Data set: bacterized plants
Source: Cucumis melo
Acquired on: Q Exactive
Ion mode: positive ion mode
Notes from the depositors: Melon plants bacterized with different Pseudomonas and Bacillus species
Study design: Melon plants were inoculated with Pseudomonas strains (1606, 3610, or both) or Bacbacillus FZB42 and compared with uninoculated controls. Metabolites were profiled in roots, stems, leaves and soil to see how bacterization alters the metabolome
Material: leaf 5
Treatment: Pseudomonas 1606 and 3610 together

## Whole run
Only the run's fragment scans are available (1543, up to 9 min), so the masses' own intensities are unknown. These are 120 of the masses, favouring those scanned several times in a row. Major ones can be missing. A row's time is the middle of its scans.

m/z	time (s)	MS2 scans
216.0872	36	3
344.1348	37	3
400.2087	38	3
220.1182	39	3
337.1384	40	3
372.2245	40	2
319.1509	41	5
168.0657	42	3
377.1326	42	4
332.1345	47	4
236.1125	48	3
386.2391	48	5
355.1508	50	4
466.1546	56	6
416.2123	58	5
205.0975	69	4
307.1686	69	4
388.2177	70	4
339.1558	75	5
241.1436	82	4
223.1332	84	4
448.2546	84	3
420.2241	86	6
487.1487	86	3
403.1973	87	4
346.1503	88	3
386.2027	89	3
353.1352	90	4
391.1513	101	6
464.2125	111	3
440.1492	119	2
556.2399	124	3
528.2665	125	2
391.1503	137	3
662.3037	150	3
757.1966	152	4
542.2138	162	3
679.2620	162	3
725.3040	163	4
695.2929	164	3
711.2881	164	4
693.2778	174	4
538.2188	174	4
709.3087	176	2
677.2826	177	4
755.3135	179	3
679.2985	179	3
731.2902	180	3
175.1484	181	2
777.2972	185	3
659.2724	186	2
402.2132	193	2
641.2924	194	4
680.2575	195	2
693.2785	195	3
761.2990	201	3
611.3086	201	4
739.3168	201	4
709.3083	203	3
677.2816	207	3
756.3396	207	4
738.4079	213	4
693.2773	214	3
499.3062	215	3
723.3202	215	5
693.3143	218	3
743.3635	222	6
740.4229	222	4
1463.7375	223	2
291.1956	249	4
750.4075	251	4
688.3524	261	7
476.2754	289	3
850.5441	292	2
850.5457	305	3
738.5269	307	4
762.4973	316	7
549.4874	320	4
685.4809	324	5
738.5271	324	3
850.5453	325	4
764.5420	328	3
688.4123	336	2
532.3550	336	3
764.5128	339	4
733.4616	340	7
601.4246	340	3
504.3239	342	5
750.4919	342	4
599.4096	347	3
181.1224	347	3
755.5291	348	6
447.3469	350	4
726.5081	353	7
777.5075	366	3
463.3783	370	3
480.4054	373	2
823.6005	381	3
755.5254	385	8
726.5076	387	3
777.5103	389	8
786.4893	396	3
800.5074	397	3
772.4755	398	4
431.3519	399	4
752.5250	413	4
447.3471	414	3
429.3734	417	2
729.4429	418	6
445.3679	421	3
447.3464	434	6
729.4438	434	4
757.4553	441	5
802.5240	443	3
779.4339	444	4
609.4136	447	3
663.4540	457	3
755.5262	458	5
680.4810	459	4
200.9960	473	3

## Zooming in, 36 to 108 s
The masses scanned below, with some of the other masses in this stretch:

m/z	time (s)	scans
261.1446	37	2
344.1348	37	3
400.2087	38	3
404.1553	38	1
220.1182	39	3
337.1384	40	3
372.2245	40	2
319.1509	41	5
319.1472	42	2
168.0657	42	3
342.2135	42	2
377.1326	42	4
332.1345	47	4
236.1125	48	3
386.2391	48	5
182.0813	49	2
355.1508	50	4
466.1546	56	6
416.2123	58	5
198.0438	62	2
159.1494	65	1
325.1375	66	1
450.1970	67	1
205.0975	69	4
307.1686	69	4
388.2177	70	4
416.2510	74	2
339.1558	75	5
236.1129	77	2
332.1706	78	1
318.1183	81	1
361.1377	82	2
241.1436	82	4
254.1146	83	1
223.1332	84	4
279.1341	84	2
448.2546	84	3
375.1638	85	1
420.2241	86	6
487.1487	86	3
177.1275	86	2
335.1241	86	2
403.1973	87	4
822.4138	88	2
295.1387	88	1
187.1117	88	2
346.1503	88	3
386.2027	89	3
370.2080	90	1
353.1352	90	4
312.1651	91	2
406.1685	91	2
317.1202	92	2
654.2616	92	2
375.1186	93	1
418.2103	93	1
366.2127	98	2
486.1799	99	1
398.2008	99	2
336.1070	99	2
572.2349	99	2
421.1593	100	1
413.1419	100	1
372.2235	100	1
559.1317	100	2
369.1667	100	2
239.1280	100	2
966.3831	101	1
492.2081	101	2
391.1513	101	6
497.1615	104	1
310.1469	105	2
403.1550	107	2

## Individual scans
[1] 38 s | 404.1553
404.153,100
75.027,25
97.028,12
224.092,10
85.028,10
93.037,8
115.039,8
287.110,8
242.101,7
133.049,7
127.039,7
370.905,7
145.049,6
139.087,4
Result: Precursor loses C6H10O5 to 242.101, C6H12O6 to 224.092. Small ions: 139.087 C7H11N2O+, 127.039 C6H7O3+, 115.039 C5H7O3+, 97.028 C5H5O2+, 85.028 C4H5O2+. No formula scored well. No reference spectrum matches.

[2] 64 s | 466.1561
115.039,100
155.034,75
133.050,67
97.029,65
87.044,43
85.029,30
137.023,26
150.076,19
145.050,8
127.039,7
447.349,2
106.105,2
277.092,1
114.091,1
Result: Ion formula C18H28NO13+; adduct and structure open.
Assigned peaks:
  155.034 = C7H7O4+
  150.076 = C5H12NO4+
  145.050 = C6H9O4+
  137.023 = C7H5O3+
  133.050 = C5H9O4+
  127.039 = C6H7O3+
  115.039 = C5H7O3+
  97.029 = C5H5O2+
  87.044 = C4H7O2+
  85.029 = C4H5O2+

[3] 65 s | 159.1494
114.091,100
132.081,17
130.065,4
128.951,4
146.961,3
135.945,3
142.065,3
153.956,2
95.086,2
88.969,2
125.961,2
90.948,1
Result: Ion C8H19N2O+, likely [M+H]+ of C8H18N2O; structure open.
Assigned peaks:
  114.091 = C6H12NO+

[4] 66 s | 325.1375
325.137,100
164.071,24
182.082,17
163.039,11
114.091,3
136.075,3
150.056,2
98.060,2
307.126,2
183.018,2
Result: Small ions: 114.091 C6H12NO+, 98.060 C5H8NO+. Formula candidates: C13H22N2NaO6+, score 0.47. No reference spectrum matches.

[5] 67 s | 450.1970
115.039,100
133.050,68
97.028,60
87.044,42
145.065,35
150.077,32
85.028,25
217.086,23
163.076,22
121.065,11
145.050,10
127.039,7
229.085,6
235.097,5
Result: Ion formula C19H32NO11+; adduct and structure open. Likely class: Phenols.
Assigned peaks:
  235.097 = C13H15O4+
  217.086 = C13H13O3+
  163.076 = C10H11O2+
  150.077 = C5H12NO4+
  145.065 = C10H9O+
  145.050 = C6H9O4+
  133.050 = C5H9O4+
  127.039 = C6H7O3+
  121.065 = C8H9O+
  115.039 = C5H7O3+
  97.028 = C5H5O2+
  87.044 = C4H7O2+
  85.028 = C4H5O2+

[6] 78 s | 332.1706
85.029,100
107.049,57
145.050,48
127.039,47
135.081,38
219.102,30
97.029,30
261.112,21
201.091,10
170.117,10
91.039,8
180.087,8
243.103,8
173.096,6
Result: [M+NH4]+ of C15H22O7; a weak lead is OCCCc1ccc(OC2OC(CO)C(O)C(O)C2O)cc1 or something close to it.
Assigned peaks:
  261.112 = C15H17O4+
  219.102 = C13H15O3+
  201.091 = C13H13O2+
  180.087 = C6H14NO5+
  173.096 = C12H13O+
  170.117 = C9H16NO2+
  145.050 = C6H9O4+
  135.081 = C9H11O+
  127.039 = C6H7O3+
  107.049 = C7H7O+
  97.029 = C5H5O2+
  91.039 = C3H7O3+
  85.029 = C4H5O2+
Possible structures for C15H22O7 [M+NH4]+ (probability):
  OCCCc1ccc(OC2OC(CO)C(O)C(O)C2O)cc1, p=0.12
  OCC1OC(OCCCc2ccc(O)cc2)C(O)C(O)C1O, p=0.04
  something else, p=0.84

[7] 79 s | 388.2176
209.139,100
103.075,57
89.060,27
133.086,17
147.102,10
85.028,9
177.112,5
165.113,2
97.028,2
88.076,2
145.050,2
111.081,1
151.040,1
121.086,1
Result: Ion C15H34NO10+, likely [M+NH4]+ of C15H30O10; structure open. Likely class: Organooxygen compounds.
Assigned peaks:
  209.139 = C9H21O5+
  177.112 = C8H17O4+
  147.102 = C7H15O3+
  133.086 = C6H13O3+
  103.075 = C5H11O2+
  89.060 = C4H9O2+
  85.028 = C4H5O2+
Possible structures for C15H30O10 [M+NH4]+ (probability):
  COCCOCCOCCOCCOC1OC(CO)C(O)C(O)C1O (in silico), p=0.22
  something else, p=0.78

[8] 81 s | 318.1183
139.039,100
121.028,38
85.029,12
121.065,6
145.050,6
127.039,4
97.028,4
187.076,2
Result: Ion formula C13H20NO8+; adduct and structure open. Likely class: Organooxygen compounds.
Assigned peaks:
  145.050 = C6H9O4+
  139.039 = C7H7O3+
  121.065 = C8H9O+
  121.028 = C7H5O2+
  85.029 = C4H5O2+

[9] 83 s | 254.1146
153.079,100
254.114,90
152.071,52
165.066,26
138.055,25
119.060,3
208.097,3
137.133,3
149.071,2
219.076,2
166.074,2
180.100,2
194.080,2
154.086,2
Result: Ion formula C11H16N3O4+; adduct and structure open. Likely class: Pyridines and derivatives.
Assigned peaks:
  254.114 = precursor
  165.066 = C8H9N2O2+
  153.079 = C8H11NO2+•
  152.071 = C8H10NO2+
  138.055 = C7H8NO2+

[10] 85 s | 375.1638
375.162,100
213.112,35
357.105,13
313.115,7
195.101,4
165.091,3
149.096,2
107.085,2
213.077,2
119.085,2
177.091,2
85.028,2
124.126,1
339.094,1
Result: Precursor loses C6H10O5 to 213.112, C6H12O6 to 195.101. Small ions: 149.096 C10H13O+, 119.085 C9H11+, 107.085 C8H11+. No formula scored well. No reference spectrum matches.

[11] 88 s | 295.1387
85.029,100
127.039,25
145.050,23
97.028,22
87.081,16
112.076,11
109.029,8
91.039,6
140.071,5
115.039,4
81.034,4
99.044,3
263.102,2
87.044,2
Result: Ion C12H23O8+, likely [M+H]+ of C12H22O8; structure open.
Assigned peaks:
  145.050 = C6H9O4+
  127.039 = C6H7O3+
  109.029 = C6H5O2+
  97.028 = C5H5O2+
  91.039 = C3H7O3+
  87.081 = C5H11O+
  85.029 = C4H5O2+

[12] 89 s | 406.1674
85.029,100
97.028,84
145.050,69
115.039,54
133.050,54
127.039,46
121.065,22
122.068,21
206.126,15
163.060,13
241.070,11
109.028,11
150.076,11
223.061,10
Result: Small ions: 163.060 C6H11O5+, 150.076 C5H12NO4+, 145.050 C6H9O4+, 133.050 C5H9O4+, 127.039 C6H7O3+, 121.065 C8H9O+, 115.039 C5H7O3+, 109.028 C6H5O2+, 97.028 C5H5O2+, 85.029 C4H5O2+. No formula scored well. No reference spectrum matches.

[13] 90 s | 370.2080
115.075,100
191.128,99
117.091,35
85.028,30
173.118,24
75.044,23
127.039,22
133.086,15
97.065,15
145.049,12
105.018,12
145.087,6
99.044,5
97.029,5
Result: Ion C15H32NO9+, likely [M+NH4]+ of C15H28O9; structure open.
Assigned peaks:
  191.128 = C9H19O4+
  173.118 = C9H17O3+
  145.087 = C7H13O3+
  145.049 = C6H9O4+
  133.086 = C6H13O3+
  127.039 = C6H7O3+
  117.091 = C6H13O2+
  115.075 = C6H11O2+
  105.018 = C3H5O4+
  99.044 = C5H7O2+
  97.065 = C6H9O+
  97.029 = C5H5O2+
  85.028 = C4H5O2+
  75.044 = C3H7O2+

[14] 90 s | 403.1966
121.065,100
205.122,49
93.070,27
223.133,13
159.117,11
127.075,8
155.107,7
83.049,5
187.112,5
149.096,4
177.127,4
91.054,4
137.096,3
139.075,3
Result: Ion C19H31O9+, likely [M+H]+ of C19H30O9; structure open.
Assigned peaks:
  223.133 = C13H19O3+
  205.122 = C13H17O2+
  187.112 = C13H15O+
  177.127 = C12H17O+
  159.117 = C12H15+
  155.107 = C9H15O2+
  149.096 = C10H13O+
  127.075 = C7H11O2+
  121.065 = C8H9O+
  93.070 = C7H9+
  83.049 = C5H7O+

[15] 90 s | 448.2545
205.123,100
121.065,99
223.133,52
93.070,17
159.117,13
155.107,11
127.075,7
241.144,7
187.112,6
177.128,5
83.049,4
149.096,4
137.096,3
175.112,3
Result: Ion formula probably C21H38NO9+.
Assigned peaks:
  241.144 = C13H21O4+
  223.133 = C13H19O3+
  205.123 = C13H17O2+
  187.112 = C13H15O+
  177.128 = C12H17O+
  159.117 = C12H15+
  155.107 = C9H15O2+
  127.075 = C7H11O2+
  121.065 = C8H9O+
  93.070 = C7H9+
  83.049 = C5H7O+

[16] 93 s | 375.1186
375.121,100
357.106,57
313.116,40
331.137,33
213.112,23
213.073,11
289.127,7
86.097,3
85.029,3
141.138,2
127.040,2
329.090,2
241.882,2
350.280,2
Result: No formula scored well. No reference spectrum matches.

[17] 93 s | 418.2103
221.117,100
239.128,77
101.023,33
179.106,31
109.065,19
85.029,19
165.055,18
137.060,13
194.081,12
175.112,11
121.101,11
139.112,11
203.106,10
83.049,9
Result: Small ions: 139.112 C9H15O+, 121.101 C9H13+, 109.065 C7H9O+, 101.023 C4H5O3+, 85.029 C4H5O2+, 83.049 C5H7O+. No formula scored well. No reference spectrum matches.

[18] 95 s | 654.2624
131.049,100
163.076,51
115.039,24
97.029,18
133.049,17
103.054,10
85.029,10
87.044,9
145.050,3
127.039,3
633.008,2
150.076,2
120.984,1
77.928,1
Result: Ion C27H44NO17+, likely [M+NH4]+ of C27H40O17; structure open. Likely class: Fatty Acyls.
Assigned peaks:
  163.076 = C10H11O2+
  133.049 = C5H9O4+
  131.049 = C9H7O+
  115.039 = C5H7O3+
  103.054 = C8H7+
  97.029 = C5H5O2+
  87.044 = C4H7O2+
  85.029 = C4H5O2+
Possible structures for C27H40O17 [M+NH4]+ (probability):
  COc1cc(C=CCOC2OC(COC3OCC(O)(CO)C3O)C(O)C(O)C2O)ccc1OC1OC(CO)C(O)C(O)C1O (in silico), p=0.05
  COc1cc(C=CCOC2OC(CO)C(O)C(O)C2O)ccc1OC1OC(CO)C(O)C(OC2OCC(O)(CO)C2O)C1O (in silico), p=0.04
  COc1cc(C=CCOC2OC(CO)C(O)C(O)C2O)ccc1OC1OC(COC2OCC(O)(CO)C2O)C(O)C(O)C1O (in silico), p=0.03
  COc1cc(C=CCOC2OC(CO)C(O)C(O)C2O)ccc1OC1OC(CO)C(O)C(O)C1OC1OCC(O)(CO)C1O (in silico), p=0.03
  something else, p=0.85

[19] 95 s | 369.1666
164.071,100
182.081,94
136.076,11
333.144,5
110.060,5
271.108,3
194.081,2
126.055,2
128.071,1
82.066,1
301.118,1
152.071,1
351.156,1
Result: Ion formula probably C17H25N2O7+. Another ion of the same compound would help confirm this.
Assigned peaks:
  333.144 = C17H21N2O5+
  182.081 = C9H12NO3+
  164.071 = C9H10NO2+
  136.076 = C8H10NO+
  110.060 = C6H8NO+

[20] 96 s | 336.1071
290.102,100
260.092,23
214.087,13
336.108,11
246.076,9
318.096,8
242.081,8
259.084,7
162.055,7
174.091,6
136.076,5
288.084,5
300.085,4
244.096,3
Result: Ion C16H18NO7+, likely [M+H]+ of C16H17NO7; structure open.
Assigned peaks:
  336.108 = precursor
  318.096 = C16H16NO6+
  290.102 = C15H16NO5+
  260.092 = C14H14NO4+
  246.076 = C13H12NO4+
  242.081 = C14H12NO3+
  214.087 = C13H12NO2+
  174.091 = C11H12NO+
  162.055 = C9H8NO2+
  136.076 = C8H10NO+
Possible structures for C16H17NO7 [M+H]+ (probability):
  Salfredin A7, CC(C(=O)O)C1Cc2c(cc3c(c2O)CN(C(C)C(=O)O)C3=O)O1, p=0.13
  CCN1C(=O)c2c(cc3c(c2O)OCO3)C2=CC(O)C(O)C(O)C21, p=0.03
  something else, p=0.84

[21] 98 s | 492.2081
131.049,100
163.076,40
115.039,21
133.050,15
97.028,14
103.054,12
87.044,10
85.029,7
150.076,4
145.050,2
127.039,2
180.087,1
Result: Ion C21H34NO12+, likely [M+NH4]+ of C21H30O12; structure open.
Assigned peaks:
  163.076 = C10H11O2+
  150.076 = C5H12NO4+
  133.050 = C5H9O4+
  131.049 = C9H7O+
  115.039 = C5H7O3+
  103.054 = C8H7+
  97.028 = C5H5O2+
  87.044 = C4H7O2+
  85.029 = C4H5O2+
Possible structures for C21H30O12 [M+NH4]+ (probability):
  COc1cc(C=CCO)ccc1OC1OC(CO)C(O)C(OC2OCC(O)(CO)C2O)C1O, p=0.06
  COc1cc(C=CCOC2OC(COC3OCC(O)(CO)C3O)C(O)C(O)C2O)ccc1O, p=0.04
  COc1cc(C=CCO)ccc1OC1OC(COC2OCC(O)(CO)C2O)C(O)C(O)C1O, p=0.04
  something else, p=0.86

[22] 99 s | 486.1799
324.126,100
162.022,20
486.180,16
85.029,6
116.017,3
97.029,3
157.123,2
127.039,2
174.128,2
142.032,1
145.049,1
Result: Precursor loses C6H10O5 to 324.126. Formula candidates: C22H32NO9S+, score 0.82. If C22H32NO9S+: assigned ions: 324.126 C16H22NO4S+, 162.022 C5H8NO3S+, 85.029 C4H5O2+. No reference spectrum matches.

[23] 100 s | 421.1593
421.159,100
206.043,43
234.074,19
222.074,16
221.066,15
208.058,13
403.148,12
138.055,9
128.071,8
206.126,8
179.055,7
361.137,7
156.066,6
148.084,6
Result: Ion formula probably C18H26N2NaO8+.
Assigned peaks:
  421.159 = precursor
  403.148 = C18H24N2NaO7+
  361.137 = C16H22N2NaO6+
  234.074 = C10H13NNaO4+
  222.074 = C9H13NNaO4+
  221.066 = C8H13O7+
  208.058 = C8H11NNaO4+
  206.043 = C8H9NNaO4+
  179.055 = C6H11O6+
  156.066 = C7H10NO3+
  138.055 = C7H8NO2+
  128.071 = C6H10NO2+

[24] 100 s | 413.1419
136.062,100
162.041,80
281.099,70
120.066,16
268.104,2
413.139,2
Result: [M+H]+ of C15H20N6O8, probably N6-Threonylcarbamoyladenosine, CC(O)C(NC(=O)Nc1ncnc2c1ncn2C1OC(CO)C(O)C1O)C(=O)O. Likely class: Purine nucleosides.
Assigned peaks:
  413.139 = precursor
  281.099 = C10H13N6O4+ (piece *n1cnc2c(NC(=O)NC(C(=O)O)C(C)O)ncnc21)
  162.041 = C6H4N5O+
  136.062 = C5H6N5+ protonated adenine
  120.066 = C4H10NO3+ (piece *NC(C(=O)O)C(C)O)
Possible structures for C15H20N6O8 [M+H]+ (probability):
  N6-Threonylcarbamoyladenosine, CC(O)C(NC(=O)Nc1ncnc2c1ncn2C1OC(CO)C(O)C1O)C(=O)O, p=0.76
  something else, p=0.24

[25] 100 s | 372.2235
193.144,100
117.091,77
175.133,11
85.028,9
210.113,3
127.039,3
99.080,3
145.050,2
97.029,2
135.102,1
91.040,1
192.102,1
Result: Ion formula probably C15H34NO9+.
Assigned peaks:
  193.144 = C9H21O4+
  175.133 = C9H19O3+
  117.091 = C6H13O2+
  85.028 = C4H5O2+

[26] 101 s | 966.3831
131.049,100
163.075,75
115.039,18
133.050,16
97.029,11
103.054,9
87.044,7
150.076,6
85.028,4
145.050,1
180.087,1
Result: Elutes with scan 21, and the two masses fit one molecule, C21H30O12, as [M+NH4]+ there and [2M+NH4]+ here. That would make the ion C42H64NO24+.
Assigned peaks:
  163.075 = C10H11O2+
  150.076 = C5H12NO4+
  133.050 = C5H9O4+
  131.049 = C9H7O+
  115.039 = C5H7O3+
  103.054 = C8H7+
  97.029 = C5H5O2+
  87.044 = C4H7O2+
  85.028 = C4H5O2+

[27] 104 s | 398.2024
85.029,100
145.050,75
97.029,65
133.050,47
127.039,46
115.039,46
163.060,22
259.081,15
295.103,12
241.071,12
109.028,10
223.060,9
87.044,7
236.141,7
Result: [M+NH4]+ of C16H28O10; a weak lead is C=C(C)CCOC1OC(COC2OCC(O)C(O)C2O)C(O)C(O)C1O or something close to it. Likely class: Fatty Acyls.
Assigned peaks:
  295.103 = C11H19O9+
  163.060 = C6H11O5+
  145.050 = C6H9O4+
  133.050 = C5H9O4+
  127.039 = C6H7O3+
  115.039 = C5H7O3+
  109.028 = C6H5O2+
  97.029 = C5H5O2+
  87.044 = C4H7O2+
  85.029 = C4H5O2+
Possible structures for C16H28O10 [M+NH4]+ (probability):
  C=C(C)CCOC1OC(COC2OCC(O)C(O)C2O)C(O)C(O)C1O, p=0.08
  C=C(C)CCOC1OC(COC2OC(CO)C(O)C2O)C(O)C(O)C1O, p=0.05
  CCC=CCOC1OC(COC2OCC(O)C(O)C2O)C(O)C(O)C1O, p=0.05
  something else, p=0.82

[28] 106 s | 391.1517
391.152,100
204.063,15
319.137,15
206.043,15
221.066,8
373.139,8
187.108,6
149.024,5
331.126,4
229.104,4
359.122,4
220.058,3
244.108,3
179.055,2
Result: No formula scored well. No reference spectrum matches.

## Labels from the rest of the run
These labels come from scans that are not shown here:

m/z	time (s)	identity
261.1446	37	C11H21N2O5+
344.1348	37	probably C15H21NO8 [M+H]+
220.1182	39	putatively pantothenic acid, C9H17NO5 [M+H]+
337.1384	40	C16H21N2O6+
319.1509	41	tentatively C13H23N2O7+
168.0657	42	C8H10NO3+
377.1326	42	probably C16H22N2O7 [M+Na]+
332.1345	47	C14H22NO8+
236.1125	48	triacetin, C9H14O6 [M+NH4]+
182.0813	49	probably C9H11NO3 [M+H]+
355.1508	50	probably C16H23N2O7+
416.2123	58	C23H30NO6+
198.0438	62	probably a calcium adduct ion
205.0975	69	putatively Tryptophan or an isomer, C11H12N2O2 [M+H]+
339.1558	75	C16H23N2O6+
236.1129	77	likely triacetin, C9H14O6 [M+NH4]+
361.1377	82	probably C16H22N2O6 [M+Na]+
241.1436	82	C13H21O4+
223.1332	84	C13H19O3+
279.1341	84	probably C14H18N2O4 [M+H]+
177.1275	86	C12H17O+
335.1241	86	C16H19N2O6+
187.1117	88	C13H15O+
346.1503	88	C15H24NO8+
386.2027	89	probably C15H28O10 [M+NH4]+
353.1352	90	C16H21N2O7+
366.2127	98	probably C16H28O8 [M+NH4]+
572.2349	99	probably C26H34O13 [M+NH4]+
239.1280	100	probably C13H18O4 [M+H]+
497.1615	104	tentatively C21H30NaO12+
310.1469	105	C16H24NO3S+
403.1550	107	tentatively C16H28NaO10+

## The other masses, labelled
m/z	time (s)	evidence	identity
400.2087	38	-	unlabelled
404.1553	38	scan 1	unlabelled
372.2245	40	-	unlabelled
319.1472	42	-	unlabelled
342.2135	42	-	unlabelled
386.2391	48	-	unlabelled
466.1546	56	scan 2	C18H28NO13+
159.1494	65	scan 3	probably C8H18N2O [M+H]+
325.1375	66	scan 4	unlabelled
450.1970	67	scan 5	C19H32NO11+
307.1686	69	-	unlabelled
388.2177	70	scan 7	probably C15H30O10 [M+NH4]+
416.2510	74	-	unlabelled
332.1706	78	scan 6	tentatively OCCCc1ccc(OC2OC(CO)C(O)C(O)C2O)cc1 or an isomer, C15H22O7 [M+NH4]+
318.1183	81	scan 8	C13H20NO8+
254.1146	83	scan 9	C11H16N3O4+
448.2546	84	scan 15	tentatively C21H38NO9+
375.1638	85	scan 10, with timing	probably [M+Na]+ of the molecule that gives 370.2080 (C15H28O9)
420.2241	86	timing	probably [M+NH4]+ of the molecule that gives 403.1973 (C19H30O9)
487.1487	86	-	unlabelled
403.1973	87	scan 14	probably C19H30O9 [M+H]+
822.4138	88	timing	probably [2M+NH4]+ of the molecule that gives 403.1973 (C19H30O9)
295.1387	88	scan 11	probably C12H22O8 [M+H]+
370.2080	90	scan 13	probably C15H28O9 [M+NH4]+
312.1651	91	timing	probably [M+NH4]+ of the molecule that gives 295.1387 (C12H22O8)
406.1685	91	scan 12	unlabelled
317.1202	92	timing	probably [M+Na]+ of the molecule that gives 295.1387 (C12H22O8)
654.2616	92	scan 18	probably C27H40O17 [M+NH4]+
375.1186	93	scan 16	unlabelled
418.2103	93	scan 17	unlabelled
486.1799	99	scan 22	unlabelled
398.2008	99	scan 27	tentatively C=C(C)CCOC1OC(COC2OCC(O)C(O)C2O)C(O)C(O)C1O or an isomer, C16H28O10 [M+NH4]+
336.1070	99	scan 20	probably C16H17NO7 [M+H]+
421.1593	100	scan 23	tentatively C18H26N2NaO8+
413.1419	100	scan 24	likely N6-Threonylcarbamoyladenosine, C15H20N6O8 [M+H]+
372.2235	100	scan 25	tentatively C15H34NO9+
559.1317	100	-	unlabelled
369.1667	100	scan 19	tentatively C17H25N2O7+
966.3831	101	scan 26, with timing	probably [2M+NH4]+ of the molecule that gives 492.2081 (C21H30O12)
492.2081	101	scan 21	probably C21H30O12 [M+NH4]+
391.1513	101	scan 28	unlabelled

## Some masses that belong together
- At 87 s, 3 masses probably come from one molecule, C19H30O9: 403.1973 [M+H]+, 420.2241 [M+NH4]+ and 822.4138 [2M+NH4]+.
- At 88 s, 3 masses probably come from one molecule, C12H22O8: 295.1387 [M+H]+, 317.1202 [M+Na]+ and 312.1651 [M+NH4]+.
- At 90 s, 2 masses probably come from one molecule, C15H28O9: 370.2080 [M+NH4]+ and 375.1638 [M+Na]+.
- At 101 s, 2 masses probably come from one molecule, C21H30O12: 492.2081 [M+NH4]+ and 966.3831 [2M+NH4]+.